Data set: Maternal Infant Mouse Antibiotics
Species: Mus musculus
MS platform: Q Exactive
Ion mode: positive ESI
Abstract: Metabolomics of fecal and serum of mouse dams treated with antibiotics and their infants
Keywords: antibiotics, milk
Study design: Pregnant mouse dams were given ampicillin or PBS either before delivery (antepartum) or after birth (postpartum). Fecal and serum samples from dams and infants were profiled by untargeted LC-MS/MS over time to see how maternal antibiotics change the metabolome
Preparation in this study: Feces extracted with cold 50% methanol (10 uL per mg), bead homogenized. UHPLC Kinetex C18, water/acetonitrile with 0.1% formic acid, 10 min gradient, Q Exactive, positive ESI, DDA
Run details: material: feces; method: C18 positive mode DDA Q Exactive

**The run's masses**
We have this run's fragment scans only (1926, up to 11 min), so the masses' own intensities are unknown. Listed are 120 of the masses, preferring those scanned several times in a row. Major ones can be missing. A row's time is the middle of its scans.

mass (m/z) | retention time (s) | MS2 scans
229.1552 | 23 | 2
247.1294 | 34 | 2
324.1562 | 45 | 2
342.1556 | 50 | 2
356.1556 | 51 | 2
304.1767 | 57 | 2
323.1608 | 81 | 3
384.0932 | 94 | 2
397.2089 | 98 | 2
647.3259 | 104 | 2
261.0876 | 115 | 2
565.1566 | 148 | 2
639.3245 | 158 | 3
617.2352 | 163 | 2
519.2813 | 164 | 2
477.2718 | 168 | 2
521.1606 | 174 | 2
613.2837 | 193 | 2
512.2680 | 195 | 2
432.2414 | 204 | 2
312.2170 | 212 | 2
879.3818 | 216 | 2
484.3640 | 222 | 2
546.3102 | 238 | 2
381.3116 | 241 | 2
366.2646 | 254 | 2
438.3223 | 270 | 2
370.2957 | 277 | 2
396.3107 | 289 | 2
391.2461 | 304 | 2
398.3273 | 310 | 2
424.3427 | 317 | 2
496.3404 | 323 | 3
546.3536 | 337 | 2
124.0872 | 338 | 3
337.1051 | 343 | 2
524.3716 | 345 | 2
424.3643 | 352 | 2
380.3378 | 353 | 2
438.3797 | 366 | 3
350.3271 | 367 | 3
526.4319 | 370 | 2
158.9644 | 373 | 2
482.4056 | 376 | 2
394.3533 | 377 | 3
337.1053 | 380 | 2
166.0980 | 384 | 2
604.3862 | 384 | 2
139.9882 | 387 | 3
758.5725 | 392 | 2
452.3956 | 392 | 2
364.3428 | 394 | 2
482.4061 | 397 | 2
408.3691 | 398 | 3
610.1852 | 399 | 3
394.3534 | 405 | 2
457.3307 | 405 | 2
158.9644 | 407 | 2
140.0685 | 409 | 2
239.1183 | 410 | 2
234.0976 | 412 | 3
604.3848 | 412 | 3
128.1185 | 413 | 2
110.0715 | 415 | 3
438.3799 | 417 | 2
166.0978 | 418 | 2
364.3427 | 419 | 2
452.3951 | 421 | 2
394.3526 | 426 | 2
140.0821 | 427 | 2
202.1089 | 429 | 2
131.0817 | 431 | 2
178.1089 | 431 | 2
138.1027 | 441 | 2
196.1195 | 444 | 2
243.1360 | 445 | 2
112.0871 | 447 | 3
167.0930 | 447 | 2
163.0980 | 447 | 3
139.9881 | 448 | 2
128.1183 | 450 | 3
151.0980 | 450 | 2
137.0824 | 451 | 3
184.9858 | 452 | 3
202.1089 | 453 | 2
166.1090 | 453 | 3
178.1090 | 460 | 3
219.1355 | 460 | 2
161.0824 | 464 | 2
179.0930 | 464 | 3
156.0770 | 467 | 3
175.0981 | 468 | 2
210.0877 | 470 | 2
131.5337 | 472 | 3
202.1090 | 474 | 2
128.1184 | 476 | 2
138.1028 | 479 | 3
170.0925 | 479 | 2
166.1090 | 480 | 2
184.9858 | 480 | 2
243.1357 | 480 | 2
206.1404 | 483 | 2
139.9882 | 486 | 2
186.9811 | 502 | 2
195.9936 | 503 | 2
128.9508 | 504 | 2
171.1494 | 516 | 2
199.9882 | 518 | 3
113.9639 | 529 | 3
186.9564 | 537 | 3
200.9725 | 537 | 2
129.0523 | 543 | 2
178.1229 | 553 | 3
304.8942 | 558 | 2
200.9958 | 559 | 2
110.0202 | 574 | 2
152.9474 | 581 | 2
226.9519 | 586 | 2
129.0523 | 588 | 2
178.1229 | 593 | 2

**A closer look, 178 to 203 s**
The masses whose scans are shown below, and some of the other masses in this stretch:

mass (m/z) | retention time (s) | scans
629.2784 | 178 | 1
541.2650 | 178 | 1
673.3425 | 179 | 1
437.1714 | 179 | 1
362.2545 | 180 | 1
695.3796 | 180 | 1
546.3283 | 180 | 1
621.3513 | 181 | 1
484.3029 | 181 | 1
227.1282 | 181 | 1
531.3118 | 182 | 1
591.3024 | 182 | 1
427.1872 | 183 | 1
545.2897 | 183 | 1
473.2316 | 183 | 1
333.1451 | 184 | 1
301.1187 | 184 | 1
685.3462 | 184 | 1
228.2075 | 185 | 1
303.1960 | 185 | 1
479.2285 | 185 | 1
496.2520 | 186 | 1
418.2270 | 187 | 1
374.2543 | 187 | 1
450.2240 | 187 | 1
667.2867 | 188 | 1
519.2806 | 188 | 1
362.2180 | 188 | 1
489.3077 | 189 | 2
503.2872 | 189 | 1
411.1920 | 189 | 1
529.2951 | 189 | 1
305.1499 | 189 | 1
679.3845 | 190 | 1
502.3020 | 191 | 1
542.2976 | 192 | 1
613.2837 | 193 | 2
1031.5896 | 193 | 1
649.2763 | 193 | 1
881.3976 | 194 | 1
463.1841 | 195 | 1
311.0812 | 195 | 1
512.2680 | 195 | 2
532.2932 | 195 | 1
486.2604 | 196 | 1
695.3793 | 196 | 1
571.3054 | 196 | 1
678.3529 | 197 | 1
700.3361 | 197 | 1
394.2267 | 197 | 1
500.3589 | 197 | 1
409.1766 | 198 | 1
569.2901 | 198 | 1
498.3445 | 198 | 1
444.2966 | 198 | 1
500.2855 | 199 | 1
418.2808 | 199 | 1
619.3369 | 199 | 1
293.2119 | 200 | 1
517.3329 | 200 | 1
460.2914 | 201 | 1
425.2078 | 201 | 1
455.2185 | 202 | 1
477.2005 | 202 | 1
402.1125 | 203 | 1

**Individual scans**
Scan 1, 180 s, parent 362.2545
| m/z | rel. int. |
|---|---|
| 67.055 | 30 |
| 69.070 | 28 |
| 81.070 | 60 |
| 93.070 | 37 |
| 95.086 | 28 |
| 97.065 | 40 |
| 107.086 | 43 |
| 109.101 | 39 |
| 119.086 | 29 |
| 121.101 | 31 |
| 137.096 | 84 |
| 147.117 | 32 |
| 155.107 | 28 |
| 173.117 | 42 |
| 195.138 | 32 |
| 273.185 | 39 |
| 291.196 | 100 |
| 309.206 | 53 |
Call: C18H36NO6+; most likely C18H32O6 as [M+NH4]+. No structure assigned.
Structure candidates for C18H32O6 [M+NH4]+, most likely first: delta14-10-PhytoF, CCC(O)C=CC1OC(C(O)CCCCCCCC(=O)O)CC1O: 0.13 | delta14-9-PhytoF, CCC(O)C=CC(O)C1CC(O)C(CCCCCCCC(=O)O)O1: 0.09 | delta10-13-PhytoF, CCC1OC(C(O)C=CC(O)CCCCCCCC(=O)O)CC1O: 0.04 | FA 18:2+4O, CCC(O)C1CC(O)C(C=CC(O)CCCCCCCC(=O)O)O1: 0.04 | something else: 0.70
Assigned peaks: 67.055 C5H7+ | 69.070 C5H9+ | 81.070 C6H9+ | 93.070 C7H9+ | 95.086 C7H11+ | 97.065 C6H9O+ | 107.086 C8H11+ | 109.101 C8H13+ | 119.086 C9H11+ | 121.101 C9H13+ | 137.096 C9H13O+ | 147.117 C11H15+ | 155.107 C9H15O2+ | 173.117 C9H17O3+ | 195.138 C12H19O2+ | 273.185 C18H25O2+ | 291.196 C18H27O3+ | 309.206 C18H29O4+ (loss of 2 H2O + NH3)

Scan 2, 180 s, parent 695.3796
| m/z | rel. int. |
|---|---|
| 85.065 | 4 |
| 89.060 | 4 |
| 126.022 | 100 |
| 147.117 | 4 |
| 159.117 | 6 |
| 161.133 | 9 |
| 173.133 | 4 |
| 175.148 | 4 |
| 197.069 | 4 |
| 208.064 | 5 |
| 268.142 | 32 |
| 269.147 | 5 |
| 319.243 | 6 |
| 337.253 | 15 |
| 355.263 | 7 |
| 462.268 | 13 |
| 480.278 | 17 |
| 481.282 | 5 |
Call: C32H59N2O12S+; most likely C32H55NO12S as [M+NH4]+. No structure assigned. Class: Steroids and steroid derivatives.
Assigned peaks: 89.060 C4H9O2+ | 126.022 C2H8NO3S+ | 147.117 C11H15+ | 159.117 C12H15+ | 161.133 C12H17+ | 208.064 C7H14NO4S+ | 268.142 C13H20N2O4+• | 355.263 C24H35O2+

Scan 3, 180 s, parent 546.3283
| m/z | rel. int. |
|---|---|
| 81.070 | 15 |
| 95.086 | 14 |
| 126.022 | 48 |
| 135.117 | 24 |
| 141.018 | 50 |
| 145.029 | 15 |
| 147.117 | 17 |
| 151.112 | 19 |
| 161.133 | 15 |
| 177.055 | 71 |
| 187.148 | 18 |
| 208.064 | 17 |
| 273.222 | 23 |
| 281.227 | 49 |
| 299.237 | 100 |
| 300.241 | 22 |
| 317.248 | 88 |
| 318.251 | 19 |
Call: C27H48NO10+; most likely C27H44O10 as [M+NH4]+. No structure assigned.
Assigned peaks: 81.070 C6H9+ | 95.086 C7H11+ | 135.117 C10H15+ | 141.018 C6H5O4+ | 145.029 C9H5O2+ | 147.117 C11H15+ | 151.112 C10H15O+ | 161.133 C12H17+ | 177.055 C10H9O3+ | 187.148 C14H19+ | 273.222 C19H29O+ | 281.227 C21H29+ | 299.237 C21H31O+ | 317.248 C21H33O2+

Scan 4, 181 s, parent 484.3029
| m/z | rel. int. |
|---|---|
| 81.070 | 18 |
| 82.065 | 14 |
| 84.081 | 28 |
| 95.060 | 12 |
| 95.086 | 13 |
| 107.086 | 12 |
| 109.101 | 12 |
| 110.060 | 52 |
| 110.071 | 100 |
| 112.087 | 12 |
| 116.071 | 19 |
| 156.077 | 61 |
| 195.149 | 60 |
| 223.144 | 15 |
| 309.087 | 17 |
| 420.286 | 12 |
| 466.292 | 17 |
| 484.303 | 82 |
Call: Ion formula probably C24H42N3O7+.
Assigned peaks: 81.070 C6H9+ | 82.065 C5H8N+ | 84.081 C5H10N+ | 95.060 C5H7N2+ | 95.086 C7H11+ | 107.086 C8H11+ | 109.101 C8H13+ | 110.060 C6H8NO+ | 110.071 C5H8N3+ | 112.087 C5H10N3+ | 116.071 C5H10NO2+ | 156.077 C6H10N3O2+ | 195.149 C11H19N2O+ | 223.144 C12H19N2O2+ | 420.286 C23H38N3O4+ (loss of CH2O2 + H2O) | 466.292 C24H40N3O6+ (loss of H2O) | 484.303 precursor

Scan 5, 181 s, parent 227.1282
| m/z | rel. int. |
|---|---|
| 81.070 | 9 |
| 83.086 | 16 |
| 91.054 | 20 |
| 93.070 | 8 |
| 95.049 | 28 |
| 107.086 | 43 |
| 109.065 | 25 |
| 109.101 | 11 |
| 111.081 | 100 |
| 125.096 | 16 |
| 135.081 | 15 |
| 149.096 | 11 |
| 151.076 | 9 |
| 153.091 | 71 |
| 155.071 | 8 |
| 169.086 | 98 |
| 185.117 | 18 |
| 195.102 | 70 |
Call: C12H19O4+; most likely C12H18O4 as [M+H]+. No structure assigned.
Assigned peaks: 81.070 C6H9+ | 83.086 C6H11+ | 91.054 C7H7+ | 93.070 C7H9+ | 95.049 C6H7O+ | 107.086 C8H11+ | 109.065 C7H9O+ | 109.101 C8H13+ | 111.081 C7H11O+ | 125.096 C8H13O+ | 135.081 C9H11O+ (loss of C3H8O3) | 149.096 C10H13O+ (loss of C2H6O3) | 151.076 C9H11O2+ (loss of C3H8O2) | 153.091 C9H13O2+ (loss of C3H6O2) | 155.071 C8H11O3+ (loss of C4H8O) | 169.086 C9H13O3+ (loss of C3H6O) | 185.117 C10H17O3+ (loss of C2H2O) | 195.102 C11H15O3+ (loss of CH4O)

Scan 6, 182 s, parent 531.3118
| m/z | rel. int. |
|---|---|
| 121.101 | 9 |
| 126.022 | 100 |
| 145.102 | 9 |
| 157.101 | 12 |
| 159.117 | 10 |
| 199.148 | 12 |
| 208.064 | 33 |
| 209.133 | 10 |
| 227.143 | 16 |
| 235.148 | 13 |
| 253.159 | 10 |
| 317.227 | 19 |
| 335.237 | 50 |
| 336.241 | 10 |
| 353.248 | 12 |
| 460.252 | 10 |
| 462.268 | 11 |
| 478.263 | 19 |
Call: C26H47N2O7S+; most likely C26H43NO7S as [M+NH4]+. No structure assigned. Class: Steroids and steroid derivatives.
Structure candidates for C26H43NO7S [M+NH4]+, most likely first: 7-oxo-taurodeoxycholate, CC(CCC(=O)NCCS(=O)(=O)O)C1CCC2C3C(=O)CC4CC(O)CCC4(C)C3CC(O)C12C: 0.17 | CC(CCC(=O)NCCS(=O)(=O)O)C1CCC2C3C(=O)C(O)C4CC(O)CCC4(C)C3CCC12C (in silico): 0.09 | something else: 0.74
Assigned peaks: 121.101 C9H13+ | 126.022 C2H8NO3S+ | 145.102 C11H13+ | 157.101 C12H13+ | 159.117 C12H15+ | 199.148 C15H19+ | 208.064 C7H14NO4S+ | 227.143 C16H19O+ | 460.252 C26H38NO4S+ | 478.263 C26H40NO5S+ (loss of 2 H2O + NH3)

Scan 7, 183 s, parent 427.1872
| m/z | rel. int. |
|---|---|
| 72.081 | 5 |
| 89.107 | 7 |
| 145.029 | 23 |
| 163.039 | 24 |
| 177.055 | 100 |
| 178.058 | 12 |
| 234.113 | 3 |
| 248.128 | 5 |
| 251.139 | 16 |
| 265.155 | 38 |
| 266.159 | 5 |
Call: C23H27N2O6+; most likely C23H26N2O6 as [M+H]+. No structure assigned. Class: Phenols.
Structure candidates for C23H26N2O6 [M+H]+, most likely first: COc1cc(C=CC(=O)NCCCCNC(=O)C=Cc2ccc(O)c(O)c2)ccc1O (in silico): 0.20 | something else: 0.80
Assigned peaks: 72.081 C4H10N+ | 89.107 C4H13N2+ | 145.029 C9H5O2+ | 163.039 C9H7O3+ | 177.055 C10H9O3+ | 248.128 C14H18NO3+ | 251.139 C13H19N2O3+ | 265.155 C14H21N2O3+

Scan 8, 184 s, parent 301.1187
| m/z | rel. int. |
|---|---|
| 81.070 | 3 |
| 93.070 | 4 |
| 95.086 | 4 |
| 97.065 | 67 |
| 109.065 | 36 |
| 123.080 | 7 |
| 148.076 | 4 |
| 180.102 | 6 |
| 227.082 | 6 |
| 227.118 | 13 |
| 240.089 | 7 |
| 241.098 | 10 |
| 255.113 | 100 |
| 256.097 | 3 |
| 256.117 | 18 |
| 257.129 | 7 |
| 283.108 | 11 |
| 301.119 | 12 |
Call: Composition C16H17N2O4+; not identified further.
Assigned peaks: 97.065 C6H9O+ | 109.065 C7H9O+ | 123.080 C8H11O+ | 148.076 C9H10NO+ | 180.102 C10H14NO2+ | 227.082 C13H11N2O2+ (loss of C3H6O2) | 227.118 C14H15N2O+ (loss of C2H2O3) | 241.098 C14H13N2O2+ (loss of C2H4O2) | 255.113 C15H15N2O2+ (loss of CH2O2) | 257.129 C15H17N2O2+ (loss of CO2) | 283.108 C16H15N2O3+ (loss of H2O) | 301.119 precursor

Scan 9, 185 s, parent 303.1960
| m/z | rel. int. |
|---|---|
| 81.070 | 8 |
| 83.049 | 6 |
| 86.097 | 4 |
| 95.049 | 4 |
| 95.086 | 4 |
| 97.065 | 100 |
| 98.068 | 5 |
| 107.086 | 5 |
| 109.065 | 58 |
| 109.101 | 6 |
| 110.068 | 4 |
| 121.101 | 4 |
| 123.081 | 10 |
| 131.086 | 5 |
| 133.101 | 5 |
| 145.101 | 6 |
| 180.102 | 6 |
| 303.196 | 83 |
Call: Level 3: related to the [M+H]+ ion of Androstadienoned, CC12C=CCC1C1CCC3=CC(=O)CCC3(C)C1CC2, with +O2 (+31.9898 Da). So [M+H]+ of C19H26O3. The scaffold is a hypothesis.
Assigned peaks: 81.070 C6H9+ | 83.049 C5H7O+ | 95.086 C7H11+ | 97.065 C6H9O+ | 107.086 C8H11+ | 109.065 C7H9O+ | 109.101 C8H13+ | 121.101 C9H13+ | 123.081 C8H11O+ | 131.086 C10H11+ | 133.101 C10H13+ | 145.101 C11H13+ | 303.196 precursor

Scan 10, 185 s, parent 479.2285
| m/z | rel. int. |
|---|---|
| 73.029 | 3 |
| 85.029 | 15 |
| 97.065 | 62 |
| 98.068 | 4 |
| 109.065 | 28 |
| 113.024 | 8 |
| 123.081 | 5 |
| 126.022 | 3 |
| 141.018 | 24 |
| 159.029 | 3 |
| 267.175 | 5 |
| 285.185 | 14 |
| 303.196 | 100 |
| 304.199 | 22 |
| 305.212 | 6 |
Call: C25H35O9+; most likely C25H34O9 as [M+H]+. No structure assigned. Class: Steroids and steroid derivatives.
Structure candidates for C25H34O9 [M+H]+, most likely first: 4-Hadg, CC12CCC3C(CCC4=C(OC5OC(C(=O)O)C(O)C(O)C5O)C(=O)CCC43C)C1CCC2=O: 0.07 | CC12CCC(=O)C=C1CCC1C2CCC2(C)C(OC3OC(C(=O)O)C(O)C(O)C3O)C(=O)CC12 (in silico): 0.03 | something else: 0.90
Assigned peaks: 85.029 C4H5O2+ | 97.065 C6H9O+ | 109.065 C7H9O+ | 113.024 C5H5O3+ | 123.081 C8H11O+ | 141.018 C6H5O4+ | 267.175 C19H23O+ | 285.185 C19H25O2+ | 303.196 C19H27O3+ | 305.212 C19H29O3+

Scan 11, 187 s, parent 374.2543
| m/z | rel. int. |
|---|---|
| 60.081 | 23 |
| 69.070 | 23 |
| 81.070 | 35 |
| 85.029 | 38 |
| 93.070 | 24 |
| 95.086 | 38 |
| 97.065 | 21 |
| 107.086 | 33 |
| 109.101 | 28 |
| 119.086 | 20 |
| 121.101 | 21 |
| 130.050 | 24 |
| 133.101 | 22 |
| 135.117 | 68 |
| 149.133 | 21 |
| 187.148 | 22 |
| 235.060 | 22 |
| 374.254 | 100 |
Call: [M+H]+ of CAR 12:1;O2, C19H35NO6 (rule-based lipid annotation). The places of the oxygens and of any double bond are not determined.
Assigned peaks: 60.081 C3H10N+ | 69.070 C5H9+ | 81.070 C6H9+ | 85.029 C4H5O2+ | 93.070 C7H9+ | 95.086 C7H11+ | 97.065 C6H9O+ | 107.086 C8H11+ | 109.101 C8H13+ | 119.086 C9H11+ | 121.101 C9H13+ | 130.050 C5H8NO3+ | 133.101 C10H13+ | 135.117 C10H15+ | 149.133 C11H17+ | 187.148 C14H19+ | 374.254 precursor

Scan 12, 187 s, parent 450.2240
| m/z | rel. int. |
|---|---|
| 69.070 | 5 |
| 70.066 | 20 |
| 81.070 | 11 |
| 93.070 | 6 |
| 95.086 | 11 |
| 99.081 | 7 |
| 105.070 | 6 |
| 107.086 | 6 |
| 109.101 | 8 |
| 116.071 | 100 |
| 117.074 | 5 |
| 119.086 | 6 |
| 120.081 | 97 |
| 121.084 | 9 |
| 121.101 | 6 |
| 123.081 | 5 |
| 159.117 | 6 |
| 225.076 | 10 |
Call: C22H32N3O7+; most likely C22H31N3O7 as [M+H]+. No structure assigned.
Assigned peaks: 69.070 C5H9+ | 70.066 C4H8N+ | 81.070 C6H9+ | 93.070 C7H9+ | 95.086 C7H11+ | 99.081 C6H11O+ | 105.070 C8H9+ | 107.086 C8H11+ | 109.101 C8H13+ | 116.071 C5H10NO2+ | 119.086 C9H11+ | 120.081 C8H10N+ | 121.101 C9H13+ | 123.081 C8H11O+ | 159.117 C12H15+ | 225.076 C11H13O5+

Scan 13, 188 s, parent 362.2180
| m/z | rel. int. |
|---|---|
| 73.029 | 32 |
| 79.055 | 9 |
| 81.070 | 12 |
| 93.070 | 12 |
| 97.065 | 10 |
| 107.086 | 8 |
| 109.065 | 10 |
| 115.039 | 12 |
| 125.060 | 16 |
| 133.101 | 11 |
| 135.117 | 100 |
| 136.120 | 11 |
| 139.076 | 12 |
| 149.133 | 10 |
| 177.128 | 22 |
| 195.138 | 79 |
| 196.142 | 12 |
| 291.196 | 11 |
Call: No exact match. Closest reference: 2-[2-[(Z)-pent-2-enyl]-3-[3,4,5-trihydroxy-6-(hydroxymethyl)oxan-2-yl]oxycyclopentyl]acetic acid, CCC=CCC1C(CC(=O)O)CCC1OC1OC(CO)C(O)C(O)C1O ([M+NH4]+ 392.2279), shifted by -30.0106 (-CH2O). Ion C17H32NO7+, neutral C17H28O7. Treat the relationship as a lead only.
Assigned peaks: 79.055 C6H7+ | 81.070 C6H9+ | 93.070 C7H9+ | 97.065 C6H9O+ | 107.086 C8H11+ | 109.065 C7H9O+ | 115.039 C5H7O3+ | 125.060 C7H9O2+ | 133.101 C10H13+ | 135.117 C10H15+ | 139.076 C8H11O2+ | 149.133 C11H17+ | 177.128 C12H17O+ | 195.138 C12H19O2+

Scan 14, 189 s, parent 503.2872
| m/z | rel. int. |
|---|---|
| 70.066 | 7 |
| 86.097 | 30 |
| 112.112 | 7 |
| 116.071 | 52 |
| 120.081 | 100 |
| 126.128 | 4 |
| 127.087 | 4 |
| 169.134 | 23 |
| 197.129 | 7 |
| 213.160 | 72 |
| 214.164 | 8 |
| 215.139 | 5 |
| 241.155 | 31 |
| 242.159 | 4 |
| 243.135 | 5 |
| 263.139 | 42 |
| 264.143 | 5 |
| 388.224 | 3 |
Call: C26H39N4O6+; most likely C26H38N4O6 as [M+H]+. No structure assigned.
Assigned peaks: 70.066 C4H8N+ | 86.097 C5H12N+ | 112.112 C7H14N+ | 116.071 C5H10NO2+ | 120.081 C8H10N+ | 169.134 C9H17N2O+ | 197.129 C10H17N2O2+ | 213.160 C11H21N2O2+ | 215.139 C10H19N2O3+ | 241.155 C12H21N2O3+ | 243.135 C11H19N2O4+ | 263.139 C14H19N2O3+

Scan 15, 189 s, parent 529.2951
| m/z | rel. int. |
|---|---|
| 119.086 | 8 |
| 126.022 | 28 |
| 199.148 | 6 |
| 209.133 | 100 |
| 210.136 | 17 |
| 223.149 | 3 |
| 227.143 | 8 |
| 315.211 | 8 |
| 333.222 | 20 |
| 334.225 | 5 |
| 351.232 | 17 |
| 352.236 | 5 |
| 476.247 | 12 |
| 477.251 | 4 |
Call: C26H45N2O7S+; most likely C26H41NO7S as [M+NH4]+. No structure assigned. Class: Steroids and steroid derivatives.
Assigned peaks: 119.086 C9H11+ | 126.022 C2H8NO3S+ | 199.148 C15H19+ | 227.143 C16H19O+ | 476.247 C26H38NO5S+ (loss of 2 H2O + NH3)

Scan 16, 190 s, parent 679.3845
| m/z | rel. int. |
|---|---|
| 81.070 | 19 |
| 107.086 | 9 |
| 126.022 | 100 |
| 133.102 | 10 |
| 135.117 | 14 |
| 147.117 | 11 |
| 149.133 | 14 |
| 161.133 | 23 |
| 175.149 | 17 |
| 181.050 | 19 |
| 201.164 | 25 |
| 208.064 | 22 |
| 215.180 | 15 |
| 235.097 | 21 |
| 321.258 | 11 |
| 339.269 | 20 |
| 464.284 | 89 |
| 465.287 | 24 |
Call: C32H59N2O11S+; most likely C32H55NO11S as [M+NH4]+. No structure assigned.
Structure candidates for C32H55NO11S [M+NH4]+, most likely first: CC(CCC(=O)NCCS(=O)(=O)O)C1CCC2C3C(O)CC4CC(OC5OC(CO)C(O)C(O)C5O)CCC4(C)C3CCC12C (in silico): 0.09 | CC(CCC(=O)NCCS(=O)(=O)O)C1CCC2C3C(OC4OC(CO)C(O)C(O)C4O)CC4CC(O)CCC4(C)C3CCC12C (in silico): 0.03 | something else: 0.88
Assigned peaks: 81.070 C6H9+ | 107.086 C8H11+ | 126.022 C2H8NO3S+ | 133.102 C10H13+ | 135.117 C10H15+ | 147.117 C11H15+ | 149.133 C11H17+ | 161.133 C12H17+ | 175.149 C13H19+ | 181.050 C9H9O4+ | 201.164 C15H21+ | 208.064 C7H14NO4S+ | 215.180 C16H23+ | 235.097 C13H15O4+ | 339.269 C24H35O+

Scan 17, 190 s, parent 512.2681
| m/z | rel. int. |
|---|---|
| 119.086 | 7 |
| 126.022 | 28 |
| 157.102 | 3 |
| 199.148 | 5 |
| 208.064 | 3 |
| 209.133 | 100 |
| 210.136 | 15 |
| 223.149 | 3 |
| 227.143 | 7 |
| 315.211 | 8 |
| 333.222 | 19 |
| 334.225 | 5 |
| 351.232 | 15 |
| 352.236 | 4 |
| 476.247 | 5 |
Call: C26H42NO7S+; most likely C26H41NO7S as [M+H]+. No structure assigned. Class: Steroids and steroid derivatives.
Structure candidates for C26H41NO7S [M+H]+, most likely first: CC(CCC(=O)NCCS(=O)(=O)O)C1CCC2C3C(O)CC4=CC(=O)CCC4(C)C3CC(O)C12C (in silico): 0.11 | something else: 0.89
Assigned peaks: 119.086 C9H11+ | 126.022 C2H8NO3S+ | 199.148 C15H19+ | 209.133 C16H17+ | 227.143 C16H19O+ | 315.211 C24H27+ | 333.222 C24H29O+ | 351.232 C24H31O2+ | 476.247 C26H38NO5S+ (loss of 2 H2O)

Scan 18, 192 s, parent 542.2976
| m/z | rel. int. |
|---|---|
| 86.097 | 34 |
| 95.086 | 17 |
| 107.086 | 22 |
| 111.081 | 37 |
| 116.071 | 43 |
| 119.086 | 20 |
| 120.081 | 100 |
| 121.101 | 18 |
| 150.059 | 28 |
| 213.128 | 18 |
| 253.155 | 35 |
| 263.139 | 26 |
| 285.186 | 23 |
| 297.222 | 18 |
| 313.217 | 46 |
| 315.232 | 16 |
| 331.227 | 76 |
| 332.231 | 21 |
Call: By mass alone: 121.101 C9H13+, 120.081 C8H10N+, 119.086 C9H11+, 116.071 C5H10NO2+, 111.081 C7H11O+, 107.086 C8H11+, 95.086 C7H11+, 86.097 C5H12N+. Formula: undetermined. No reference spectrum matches.

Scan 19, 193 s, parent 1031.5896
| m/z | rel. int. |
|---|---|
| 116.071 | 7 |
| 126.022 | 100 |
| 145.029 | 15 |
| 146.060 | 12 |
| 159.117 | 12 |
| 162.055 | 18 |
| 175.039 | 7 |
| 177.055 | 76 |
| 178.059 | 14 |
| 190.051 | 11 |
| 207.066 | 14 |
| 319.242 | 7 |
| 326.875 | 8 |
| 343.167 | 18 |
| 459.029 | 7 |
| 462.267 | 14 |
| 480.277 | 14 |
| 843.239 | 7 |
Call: Ion formula probably C52H91N2O14S2+. This scan alone may not settle the call.
Assigned peaks: 116.071 C5H10NO2+ | 126.022 C2H8NO3S+ | 145.029 C9H5O2+ | 146.060 C9H8NO+ | 159.117 C12H15+ | 162.055 C9H8NO2+ | 175.039 C10H7O3+ | 177.055 C10H9O3+ | 190.051 C10H8NO3+ | 207.066 C11H11O4+ | 462.267 C26H40NO4S+ | 480.277 C30H42NS2+

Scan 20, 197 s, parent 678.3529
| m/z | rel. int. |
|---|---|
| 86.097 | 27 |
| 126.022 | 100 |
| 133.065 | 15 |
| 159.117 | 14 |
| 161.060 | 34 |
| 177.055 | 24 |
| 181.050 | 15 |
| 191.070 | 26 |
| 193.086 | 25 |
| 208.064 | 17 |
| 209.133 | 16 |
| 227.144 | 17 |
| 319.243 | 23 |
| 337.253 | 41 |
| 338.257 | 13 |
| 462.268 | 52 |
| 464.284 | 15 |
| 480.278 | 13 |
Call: [M+H]+ of C32H55NO12S; a weak lead is CC(CCC(=O)NCCS(=O)(=O)O)C1CCC2C3C(O)CC4CC(OC5OC(CO)C(O)C(O)C5O)CCC4(C)C3CC(O)C12C or something close to it.
Assigned peaks: 86.097 C5H12N+ | 126.022 C2H8NO3S+ | 133.065 C9H9O+ | 159.117 C12H15+ | 161.060 C10H9O2+ | 177.055 C10H9O3+ | 181.050 C9H9O4+ | 191.070 C11H11O3+ | 193.086 C11H13O3+ | 208.064 C7H14NO4S+ | 209.133 C16H17+ | 227.144 C16H19O+ | 319.243 C24H31+ | 337.253 C24H33O+ | 464.284 C26H42NO4S+ | 480.278 C26H42NO5S+

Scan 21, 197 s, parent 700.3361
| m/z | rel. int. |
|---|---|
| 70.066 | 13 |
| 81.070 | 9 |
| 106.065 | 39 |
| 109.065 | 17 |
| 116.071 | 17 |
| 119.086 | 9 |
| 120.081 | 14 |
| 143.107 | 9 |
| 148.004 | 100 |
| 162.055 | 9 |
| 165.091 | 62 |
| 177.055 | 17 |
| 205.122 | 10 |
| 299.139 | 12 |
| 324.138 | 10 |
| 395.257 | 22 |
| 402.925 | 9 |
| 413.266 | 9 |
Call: Elutes with scan 20, and the two masses fit one molecule, C32H55NO12S, as [M+H]+ there and [M+Na]+ here. [M+Na]+ of C32H55NO12S; a weak lead is CC(CCC(=O)NCCS(=O)(=O)O)C1CCC2C3C(O)CC4CC(OC5OC(CO)C(O)C(O)C5O)CCC4(C)C3CC(O)C12C or something close to it. This ion alone may not settle the call.
Assigned peaks: 70.066 C4H8N+ | 81.070 C6H9+ | 106.065 C7H8N+ | 109.065 C7H9O+ | 116.071 C5H10NO2+ | 119.086 C9H11+ | 120.081 C8H10N+ | 143.107 C8H15O2+ | 162.055 C9H8NO2+ | 165.091 C10H13O2+ | 177.055 C10H9O3+ | 205.122 C13H17O2+ | 324.138 C23H18NO+ | 395.257 C24H36NaO3+ | 413.266 C24H38NaO4+

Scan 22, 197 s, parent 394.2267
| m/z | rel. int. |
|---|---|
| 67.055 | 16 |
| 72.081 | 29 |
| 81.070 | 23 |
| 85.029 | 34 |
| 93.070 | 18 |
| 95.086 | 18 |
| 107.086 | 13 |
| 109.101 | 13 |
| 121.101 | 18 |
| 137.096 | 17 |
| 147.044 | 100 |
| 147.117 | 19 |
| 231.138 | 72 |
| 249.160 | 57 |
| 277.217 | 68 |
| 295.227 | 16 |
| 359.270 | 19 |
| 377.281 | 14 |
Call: Composition C18H36NO6S+; not identified further. This scan alone may not settle the call.
Assigned peaks: 67.055 C5H7+ | 81.070 C6H9+ | 85.029 C4H5O2+ | 93.070 C7H9+ | 95.086 C7H11+ | 107.086 C8H11+ | 109.101 C8H13+ | 121.101 C9H13+ | 137.096 C9H13O+ | 147.044 C9H7O2+ | 147.117 C11H15+ | 231.138 C15H19O2+ | 295.227 C18H31O3+

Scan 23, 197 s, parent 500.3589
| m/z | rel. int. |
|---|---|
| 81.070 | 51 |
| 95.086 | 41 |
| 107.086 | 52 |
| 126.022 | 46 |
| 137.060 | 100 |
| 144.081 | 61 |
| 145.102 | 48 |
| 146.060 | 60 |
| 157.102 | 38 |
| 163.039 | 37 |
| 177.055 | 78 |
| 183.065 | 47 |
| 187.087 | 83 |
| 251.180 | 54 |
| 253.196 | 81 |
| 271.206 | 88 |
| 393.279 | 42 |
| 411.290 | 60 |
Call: Ion formula probably C27H50NO7+. This scan alone may not settle the call.
Assigned peaks: 81.070 C6H9+ | 95.086 C7H11+ | 107.086 C8H11+ | 137.060 C8H9O2+ | 145.102 C11H13+ | 157.102 C12H13+ | 163.039 C9H7O3+ | 177.055 C10H9O3+ | 183.065 C9H11O4+ | 251.180 C19H23+ | 253.196 C19H25+ | 271.206 C19H27O+ | 411.290 C27H39O3+

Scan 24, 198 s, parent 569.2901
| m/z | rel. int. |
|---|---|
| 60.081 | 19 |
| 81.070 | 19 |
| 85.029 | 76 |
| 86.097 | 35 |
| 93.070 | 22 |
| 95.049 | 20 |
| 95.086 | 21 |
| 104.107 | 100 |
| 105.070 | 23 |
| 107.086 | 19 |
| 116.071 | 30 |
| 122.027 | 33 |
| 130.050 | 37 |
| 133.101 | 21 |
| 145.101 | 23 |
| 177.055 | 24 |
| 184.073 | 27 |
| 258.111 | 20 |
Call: Ranked ion formulas (unconfirmed): C28H45N2O8S+ 0.57. Assuming C28H45N2O8S+: fragments: 177.055 C10H9O3+, 145.101 C11H13+, 133.101 C10H13+, 130.050 C5H8NO3+, 122.027 C3H8NO2S+, 116.071 C5H10NO2+, 107.086 C8H11+, 105.070 C8H9+, 104.107 C5H14NO+, 95.086 C7H11+, 95.049 C6H7O+, 93.070 C7H9+, 86.097 C5H12N+, 85.029 C4H5O2+, 81.070 C6H9+, 60.081 C3H10N+. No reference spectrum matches.

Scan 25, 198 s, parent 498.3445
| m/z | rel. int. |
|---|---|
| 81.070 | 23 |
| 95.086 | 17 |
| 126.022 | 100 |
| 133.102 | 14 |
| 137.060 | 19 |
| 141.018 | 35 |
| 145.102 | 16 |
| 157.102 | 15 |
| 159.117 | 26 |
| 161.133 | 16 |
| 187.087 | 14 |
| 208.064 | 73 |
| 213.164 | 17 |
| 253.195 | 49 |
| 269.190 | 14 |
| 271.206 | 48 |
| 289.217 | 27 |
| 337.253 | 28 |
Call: By mass alone: 161.133 C12H17+, 159.117 C12H15+, 157.102 C12H13+, 145.102 C11H13+, 141.018 C6H5O4+, 137.060 C8H9O2+, 133.102 C10H13+, 95.086 C7H11+, 81.070 C6H9+. Formula: undetermined. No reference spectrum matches.

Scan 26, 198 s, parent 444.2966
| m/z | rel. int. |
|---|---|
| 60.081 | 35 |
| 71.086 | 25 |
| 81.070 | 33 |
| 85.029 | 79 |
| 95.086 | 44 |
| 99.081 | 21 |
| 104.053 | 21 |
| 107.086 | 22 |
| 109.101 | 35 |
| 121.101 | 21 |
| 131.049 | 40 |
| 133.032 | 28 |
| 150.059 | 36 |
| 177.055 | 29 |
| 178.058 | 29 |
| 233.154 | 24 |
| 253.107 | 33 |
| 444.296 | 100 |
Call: C23H42NO7+; most likely C23H41NO7 as [M+H]+. No structure assigned.
Assigned peaks: 60.081 C3H10N+ | 71.086 C5H11+ | 81.070 C6H9+ | 85.029 C4H5O2+ | 95.086 C7H11+ | 99.081 C6H11O+ | 107.086 C8H11+ | 109.101 C8H13+ | 121.101 C9H13+ | 131.049 C9H7O+ | 177.055 C10H9O3+ | 233.154 C15H21O2+ | 444.296 precursor

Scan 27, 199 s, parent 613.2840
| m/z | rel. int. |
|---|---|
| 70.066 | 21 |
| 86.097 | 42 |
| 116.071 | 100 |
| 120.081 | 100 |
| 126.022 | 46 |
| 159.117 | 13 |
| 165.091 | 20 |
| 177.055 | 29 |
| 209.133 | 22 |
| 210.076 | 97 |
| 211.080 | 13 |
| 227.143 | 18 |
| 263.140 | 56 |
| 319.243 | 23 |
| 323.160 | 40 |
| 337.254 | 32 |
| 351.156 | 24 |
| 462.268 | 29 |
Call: [M+NH4]+ of C26H45NO10S2; a weak lead is 3-Sulfocholyltaurine, CC(CCC(=O)NCCS(=O)(=O)O)C1CCC2C3C(O)CC4CC(OS(=O)(=O)O)CCC4(C)C3CC(O)C12C or something close to it. This scan alone may not settle the call.
Structure candidates for C26H45NO10S2 [M+NH4]+, most likely first: 3-Sulfocholyltaurine, CC(CCC(=O)NCCS(=O)(=O)O)C1CCC2C3C(O)CC4CC(OS(=O)(=O)O)CCC4(C)C3CC(O)C12C: 0.22 | CC(CCC(=O)NCCS(=O)(=O)O)C1CCC2C3C(OS(=O)(=O)O)CC4CC(O)CCC4(C)C3CC(O)C12C: 0.11 | something else: 0.67
Assigned peaks: 70.066 C4H8N+ | 86.097 C5H12N+ | 116.071 C5H10NO2+ | 120.081 C8H10N+ | 126.022 C2H8NO3S+ | 159.117 C12H15+ | 165.091 C10H13O2+ | 177.055 C10H9O3+ | 210.076 C10H12NO4+ | 227.143 C16H19O+ | 263.140 C14H19N2O3+ | 323.160 C16H23N2O5+ | 337.254 C24H33O+

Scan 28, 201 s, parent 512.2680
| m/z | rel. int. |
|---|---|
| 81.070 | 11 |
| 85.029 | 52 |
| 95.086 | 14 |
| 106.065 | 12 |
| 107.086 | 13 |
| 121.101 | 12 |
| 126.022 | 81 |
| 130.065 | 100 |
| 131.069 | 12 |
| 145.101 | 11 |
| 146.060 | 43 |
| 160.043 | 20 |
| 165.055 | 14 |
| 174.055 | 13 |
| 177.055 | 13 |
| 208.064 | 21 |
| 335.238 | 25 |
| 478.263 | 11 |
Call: C26H42NO7S+; most likely C26H41NO7S as [M+H]+. No structure assigned. Class: Steroids and steroid derivatives. This scan alone may not settle the call.
Assigned peaks: 81.070 C6H9+ | 85.029 C4H5O2+ | 95.086 C7H11+ | 106.065 C7H8N+ | 107.086 C8H11+ | 121.101 C9H13+ | 126.022 C2H8NO3S+ | 130.065 C9H8N+ | 145.101 C11H13+ | 146.060 C9H8NO+ | 160.043 C6H10NO2S+ | 165.055 C9H9O3+ | 174.055 C10H8NO2+ | 177.055 C10H9O3+ | 208.064 C7H14NO4S+ | 335.238 C24H31O+

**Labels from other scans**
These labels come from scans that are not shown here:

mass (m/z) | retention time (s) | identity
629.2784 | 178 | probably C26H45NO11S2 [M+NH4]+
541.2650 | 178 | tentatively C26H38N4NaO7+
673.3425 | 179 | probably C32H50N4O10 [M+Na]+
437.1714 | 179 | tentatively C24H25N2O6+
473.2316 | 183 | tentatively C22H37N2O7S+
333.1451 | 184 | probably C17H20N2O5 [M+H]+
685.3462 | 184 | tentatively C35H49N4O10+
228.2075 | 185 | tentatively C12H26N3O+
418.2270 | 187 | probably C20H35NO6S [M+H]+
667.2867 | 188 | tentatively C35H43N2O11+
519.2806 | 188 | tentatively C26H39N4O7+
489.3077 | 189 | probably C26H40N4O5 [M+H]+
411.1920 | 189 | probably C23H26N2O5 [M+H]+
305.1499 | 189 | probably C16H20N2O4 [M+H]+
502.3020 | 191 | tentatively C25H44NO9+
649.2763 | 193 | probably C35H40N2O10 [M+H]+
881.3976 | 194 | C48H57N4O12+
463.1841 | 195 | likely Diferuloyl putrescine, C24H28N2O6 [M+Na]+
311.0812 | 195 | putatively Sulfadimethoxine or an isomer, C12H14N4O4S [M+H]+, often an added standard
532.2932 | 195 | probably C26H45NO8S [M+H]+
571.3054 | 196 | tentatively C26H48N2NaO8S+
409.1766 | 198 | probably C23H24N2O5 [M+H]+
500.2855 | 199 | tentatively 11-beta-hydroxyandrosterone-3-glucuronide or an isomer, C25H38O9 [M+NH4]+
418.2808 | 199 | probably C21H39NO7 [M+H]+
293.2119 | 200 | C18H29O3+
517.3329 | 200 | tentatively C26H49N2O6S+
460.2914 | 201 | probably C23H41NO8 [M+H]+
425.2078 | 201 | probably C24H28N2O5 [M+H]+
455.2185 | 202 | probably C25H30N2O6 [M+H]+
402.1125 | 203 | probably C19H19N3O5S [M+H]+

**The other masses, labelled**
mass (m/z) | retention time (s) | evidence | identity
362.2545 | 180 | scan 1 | probably C18H32O6 [M+NH4]+
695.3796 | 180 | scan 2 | probably C32H55NO12S [M+NH4]+
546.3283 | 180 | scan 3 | probably C27H44O10 [M+NH4]+
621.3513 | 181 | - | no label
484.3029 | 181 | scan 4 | tentatively C24H42N3O7+
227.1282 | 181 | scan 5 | probably C12H18O4 [M+H]+
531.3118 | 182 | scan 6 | probably C26H43NO7S [M+NH4]+
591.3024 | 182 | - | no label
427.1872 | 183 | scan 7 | probably C23H26N2O6 [M+H]+
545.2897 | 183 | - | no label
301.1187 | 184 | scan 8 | C16H17N2O4+
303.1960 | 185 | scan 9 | probably C19H26O3 [M+H]+
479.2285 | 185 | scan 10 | probably C25H34O9 [M+H]+
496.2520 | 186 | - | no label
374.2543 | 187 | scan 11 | CAR 12:1;O2, C19H35NO6 [M+H]+
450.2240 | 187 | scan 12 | probably C22H31N3O7 [M+H]+
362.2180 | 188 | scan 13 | probably C17H28O7 [M+NH4]+
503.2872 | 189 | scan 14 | probably C26H38N4O6 [M+H]+
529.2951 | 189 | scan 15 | probably C26H41NO7S [M+NH4]+
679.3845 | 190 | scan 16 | probably C32H55NO11S [M+NH4]+
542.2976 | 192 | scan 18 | no label
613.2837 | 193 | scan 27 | tentatively 3-Sulfocholyltaurine or an isomer, C26H45NO10S2 [M+NH4]+
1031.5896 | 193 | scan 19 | tentatively C52H91N2O14S2+
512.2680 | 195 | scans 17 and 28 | probably C26H41NO7S [M+H]+
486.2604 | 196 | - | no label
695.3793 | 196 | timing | probably [M+NH4]+ of the molecule that gives 678.3529 (C32H55NO12S)
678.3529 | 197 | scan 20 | tentatively CC(CCC(=O)NCCS(=O)(=O)O)C1CCC2C3C(O)CC4CC(OC5OC(CO)C(O)C(O)C5O)CCC4(C)C3CC(O)C12C or an isomer, C32H55NO12S [M+H]+
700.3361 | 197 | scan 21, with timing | probably [M+Na]+ of the molecule that gives 678.3529 (C32H55NO12S)
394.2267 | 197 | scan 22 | probably C18H36NO6S+
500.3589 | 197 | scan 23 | tentatively C27H50NO7+
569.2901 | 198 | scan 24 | no label
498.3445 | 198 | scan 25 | no label
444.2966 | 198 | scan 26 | probably C23H41NO7 [M+H]+
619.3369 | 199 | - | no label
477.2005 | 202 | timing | probably [M+Na]+ of the molecule that gives 455.2185 (C25H30N2O6)

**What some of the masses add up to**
- At 197 s, 3 masses probably come from one molecule, tentatively CC(CCC(=O)NCCS(=O)(=O)O)C1CCC2C3C(O)CC4CC(OC5OC(CO)C(O)C(O)C5O)CCC4(C)C3CC(O)C12C or an isomer (C32H55NO12S): 678.3529 [M+H]+, 700.3361 [M+Na]+ and 695.3793 [M+NH4]+.
- At 202 s, 2 masses probably come from one molecule, C25H30N2O6: 455.2185 [M+H]+ and 477.2005 [M+Na]+.